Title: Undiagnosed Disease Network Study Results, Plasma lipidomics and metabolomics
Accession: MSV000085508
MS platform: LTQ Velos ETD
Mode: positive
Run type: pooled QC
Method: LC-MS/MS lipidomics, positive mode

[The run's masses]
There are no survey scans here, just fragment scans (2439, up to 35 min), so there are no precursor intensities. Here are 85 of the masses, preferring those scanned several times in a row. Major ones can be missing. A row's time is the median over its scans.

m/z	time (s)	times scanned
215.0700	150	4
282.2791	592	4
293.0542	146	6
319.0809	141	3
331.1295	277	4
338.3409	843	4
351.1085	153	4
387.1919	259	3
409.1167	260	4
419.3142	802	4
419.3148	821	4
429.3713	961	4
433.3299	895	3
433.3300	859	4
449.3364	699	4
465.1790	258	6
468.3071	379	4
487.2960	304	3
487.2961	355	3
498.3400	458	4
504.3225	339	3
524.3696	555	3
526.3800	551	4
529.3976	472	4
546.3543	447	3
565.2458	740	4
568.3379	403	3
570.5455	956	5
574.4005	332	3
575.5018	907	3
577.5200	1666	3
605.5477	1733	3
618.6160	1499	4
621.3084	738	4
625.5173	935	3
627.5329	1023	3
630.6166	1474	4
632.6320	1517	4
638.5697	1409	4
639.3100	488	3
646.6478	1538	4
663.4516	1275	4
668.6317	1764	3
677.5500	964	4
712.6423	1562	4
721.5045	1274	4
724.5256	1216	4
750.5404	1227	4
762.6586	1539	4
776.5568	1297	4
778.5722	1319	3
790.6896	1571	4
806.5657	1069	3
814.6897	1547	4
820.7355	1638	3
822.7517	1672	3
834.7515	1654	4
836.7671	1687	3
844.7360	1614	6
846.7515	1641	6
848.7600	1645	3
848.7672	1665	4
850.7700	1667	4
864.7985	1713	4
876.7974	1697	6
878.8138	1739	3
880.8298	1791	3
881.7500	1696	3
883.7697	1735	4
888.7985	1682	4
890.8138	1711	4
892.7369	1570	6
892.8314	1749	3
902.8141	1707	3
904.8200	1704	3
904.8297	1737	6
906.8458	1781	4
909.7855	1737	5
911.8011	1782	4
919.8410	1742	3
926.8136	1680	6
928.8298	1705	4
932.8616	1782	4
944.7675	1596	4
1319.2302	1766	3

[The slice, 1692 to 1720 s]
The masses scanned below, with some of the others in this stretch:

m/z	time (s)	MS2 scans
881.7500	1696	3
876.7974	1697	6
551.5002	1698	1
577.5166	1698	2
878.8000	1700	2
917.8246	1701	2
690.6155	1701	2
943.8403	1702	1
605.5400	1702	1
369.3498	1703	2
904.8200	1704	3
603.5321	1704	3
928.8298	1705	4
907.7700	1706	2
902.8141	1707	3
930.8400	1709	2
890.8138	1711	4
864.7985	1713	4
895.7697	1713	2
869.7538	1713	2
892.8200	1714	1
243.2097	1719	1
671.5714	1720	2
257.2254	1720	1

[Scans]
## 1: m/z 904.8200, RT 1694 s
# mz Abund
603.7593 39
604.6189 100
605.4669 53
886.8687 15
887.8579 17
The ion is C57H108NO6+. What was isolated is the M+2 isotope of that ion.

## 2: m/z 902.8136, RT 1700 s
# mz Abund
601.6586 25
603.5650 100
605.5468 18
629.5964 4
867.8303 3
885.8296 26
The ion is C57H108NO6+. This scan alone may not settle the call. Much of the strong signal is not assigned to this ion.

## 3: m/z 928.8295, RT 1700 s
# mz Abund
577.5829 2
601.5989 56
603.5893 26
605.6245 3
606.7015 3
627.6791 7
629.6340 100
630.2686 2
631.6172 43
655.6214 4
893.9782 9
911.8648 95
The ion is C59H110NO6+. This scan alone may not settle the call.

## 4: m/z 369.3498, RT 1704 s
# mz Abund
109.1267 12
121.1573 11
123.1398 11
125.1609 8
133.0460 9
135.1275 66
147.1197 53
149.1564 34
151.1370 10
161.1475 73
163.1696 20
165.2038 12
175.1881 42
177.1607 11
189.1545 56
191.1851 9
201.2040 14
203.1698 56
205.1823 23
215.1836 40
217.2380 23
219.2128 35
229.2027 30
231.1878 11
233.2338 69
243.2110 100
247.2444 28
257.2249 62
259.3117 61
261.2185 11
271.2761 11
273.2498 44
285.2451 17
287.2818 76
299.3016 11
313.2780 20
Tentative composition C27H45+. Much of the strong signal is not assigned to this ion.

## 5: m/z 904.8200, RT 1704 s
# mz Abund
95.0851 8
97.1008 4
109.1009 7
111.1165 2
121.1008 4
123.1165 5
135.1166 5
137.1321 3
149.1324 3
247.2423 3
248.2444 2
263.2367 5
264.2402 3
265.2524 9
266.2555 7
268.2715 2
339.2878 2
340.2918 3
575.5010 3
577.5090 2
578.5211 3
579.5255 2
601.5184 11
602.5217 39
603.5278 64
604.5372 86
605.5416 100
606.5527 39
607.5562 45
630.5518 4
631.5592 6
The ion is C57H108NO6+. What was isolated is the M+2 isotope of that ion.

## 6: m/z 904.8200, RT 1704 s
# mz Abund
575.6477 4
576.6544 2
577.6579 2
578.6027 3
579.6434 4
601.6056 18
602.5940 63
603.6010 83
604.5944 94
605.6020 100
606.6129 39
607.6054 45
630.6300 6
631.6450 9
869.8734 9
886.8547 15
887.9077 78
Tentative composition C57H108NO6+. What was isolated is the M+2 isotope of that ion.

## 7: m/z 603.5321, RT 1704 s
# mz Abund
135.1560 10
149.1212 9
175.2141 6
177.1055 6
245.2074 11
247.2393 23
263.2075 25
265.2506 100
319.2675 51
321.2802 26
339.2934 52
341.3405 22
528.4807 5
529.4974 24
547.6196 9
Tentative composition C39H71O4+.

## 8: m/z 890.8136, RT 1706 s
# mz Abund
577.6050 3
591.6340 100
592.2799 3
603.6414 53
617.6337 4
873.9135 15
The ion is C56H108NO6+. This scan alone may not settle the call.

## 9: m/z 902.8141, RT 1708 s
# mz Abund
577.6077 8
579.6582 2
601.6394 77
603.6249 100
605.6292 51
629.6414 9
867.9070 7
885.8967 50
Tentative composition C57H108NO6+.

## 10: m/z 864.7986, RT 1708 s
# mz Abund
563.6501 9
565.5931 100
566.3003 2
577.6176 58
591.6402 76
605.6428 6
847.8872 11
Ion C54H106NO6+, likely [M+NH4]+ of C54H102O6; structure open. Class: Glycerolipids. This scan alone may not settle the call.
Peaks: 591.6402 = C41H83O+; 565.5931 = C38H77O2+; 563.6501 = C40H83+

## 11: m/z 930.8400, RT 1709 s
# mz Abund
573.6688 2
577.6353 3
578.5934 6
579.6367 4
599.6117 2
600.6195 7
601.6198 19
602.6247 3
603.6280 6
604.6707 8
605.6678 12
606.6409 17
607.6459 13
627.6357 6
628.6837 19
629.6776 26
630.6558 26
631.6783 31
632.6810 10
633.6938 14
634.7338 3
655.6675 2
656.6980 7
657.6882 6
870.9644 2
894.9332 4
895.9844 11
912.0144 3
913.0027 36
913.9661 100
Tentative composition C59H110NO6+. What was isolated is the M+2 isotope of that ion.

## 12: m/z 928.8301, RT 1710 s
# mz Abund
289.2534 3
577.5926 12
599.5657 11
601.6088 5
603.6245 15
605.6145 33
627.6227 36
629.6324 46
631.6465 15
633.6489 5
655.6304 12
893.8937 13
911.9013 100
The ion is C59H110NO6+.

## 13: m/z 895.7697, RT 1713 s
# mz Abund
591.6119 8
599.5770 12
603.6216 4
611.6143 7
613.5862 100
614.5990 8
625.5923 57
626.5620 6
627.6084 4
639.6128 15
Ion C56H104NaO6+, likely [M+Na]+ of C56H104O6; structure open. Class: Glycerolipids. This scan alone may not settle the call.
Peaks: 627.6084 = C43H79O2+; 625.5923 = C43H77O2+; 613.5862 = C40H78NaO2+; 599.5770 = C41H75O2+

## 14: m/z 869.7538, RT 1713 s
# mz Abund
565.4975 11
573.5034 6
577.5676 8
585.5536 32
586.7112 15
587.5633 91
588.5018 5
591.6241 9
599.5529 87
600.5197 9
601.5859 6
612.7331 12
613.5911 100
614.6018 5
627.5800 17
Comes out with scan 10, and the two masses fit one molecule, C54H102O6, as [M+NH4]+ there and [M+Na]+ here. So this ion is probably C54H102NaO6+.

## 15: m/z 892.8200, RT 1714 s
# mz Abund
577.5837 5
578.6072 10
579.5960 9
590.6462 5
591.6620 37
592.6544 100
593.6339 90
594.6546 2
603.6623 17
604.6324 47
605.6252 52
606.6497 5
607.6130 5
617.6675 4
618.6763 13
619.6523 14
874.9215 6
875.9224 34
The ion is C56H108NO6+. What was isolated is the M+2 isotope of that ion.

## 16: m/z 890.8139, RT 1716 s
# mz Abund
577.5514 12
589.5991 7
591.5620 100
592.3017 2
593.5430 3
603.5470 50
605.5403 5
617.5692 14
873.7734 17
Elutes with scan 13, and the two masses fit one molecule, C56H104O6, as [M+Na]+ there and [M+NH4]+ here. So this ion is probably C56H108NO6+.

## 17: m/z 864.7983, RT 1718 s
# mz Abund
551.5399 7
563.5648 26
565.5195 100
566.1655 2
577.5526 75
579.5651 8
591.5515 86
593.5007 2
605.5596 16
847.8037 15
The ion is C54H106NO6+. Class: Glycerolipids. This scan alone may not settle the call.
Peaks: 577.5526 = C38H73O3+; 565.5195 = C36H69O4+; 551.5399 = C36H71O3+

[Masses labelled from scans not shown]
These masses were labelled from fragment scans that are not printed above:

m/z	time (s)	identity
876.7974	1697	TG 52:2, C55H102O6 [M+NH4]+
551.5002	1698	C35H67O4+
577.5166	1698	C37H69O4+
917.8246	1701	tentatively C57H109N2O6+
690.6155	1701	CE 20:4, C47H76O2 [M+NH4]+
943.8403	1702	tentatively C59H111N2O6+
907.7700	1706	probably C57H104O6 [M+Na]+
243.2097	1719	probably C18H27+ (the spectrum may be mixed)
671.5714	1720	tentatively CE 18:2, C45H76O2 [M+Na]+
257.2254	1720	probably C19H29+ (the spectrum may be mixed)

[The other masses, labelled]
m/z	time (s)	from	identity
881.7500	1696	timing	probably [M+Na]+ of the molecule that gives 876.7974 (TG 52:2)
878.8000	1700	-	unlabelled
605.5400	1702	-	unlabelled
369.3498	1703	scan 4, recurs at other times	tentatively C27H45+ (the spectrum may be mixed) (perhaps background, or a peak's tail)
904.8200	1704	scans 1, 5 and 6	perhaps an isotope peak of C57H108NO6+
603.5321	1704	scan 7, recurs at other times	tentatively C39H71O4+ (perhaps background, or a peak's tail)
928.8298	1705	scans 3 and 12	probably C59H110NO6+
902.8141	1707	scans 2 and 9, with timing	probably [M+NH4]+ of the molecule that gives 907.7700 (C57H104O6)
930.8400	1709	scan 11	perhaps an isotope peak of C59H110NO6+
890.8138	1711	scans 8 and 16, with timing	probably [M+NH4]+ of the molecule that gives 895.7697 (C56H104O6)
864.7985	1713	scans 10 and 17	probably C54H102O6 [M+NH4]+
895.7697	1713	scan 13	probably C56H104O6 [M+Na]+
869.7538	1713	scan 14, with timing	probably [M+Na]+ of the molecule that gives 864.7985 (C54H102O6)
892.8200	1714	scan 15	perhaps an isotope peak of C56H108NO6+

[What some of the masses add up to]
- At 1697 s, 2 masses probably come from one molecule, TG 52:2 (C55H102O6): 876.7974 [M+NH4]+ and 881.7500 [M+Na]+.
- At 1706 s, 2 masses probably come from one molecule, C57H104O6: 907.7700 [M+Na]+ and 902.8141 [M+NH4]+.
- At 1713 s, 2 masses probably come from one molecule, C54H102O6: 864.7985 [M+NH4]+ and 869.7538 [M+Na]+.
- At 1713 s, 2 masses probably come from one molecule, C56H104O6: 895.7697 [M+Na]+ and 890.8138 [M+NH4]+.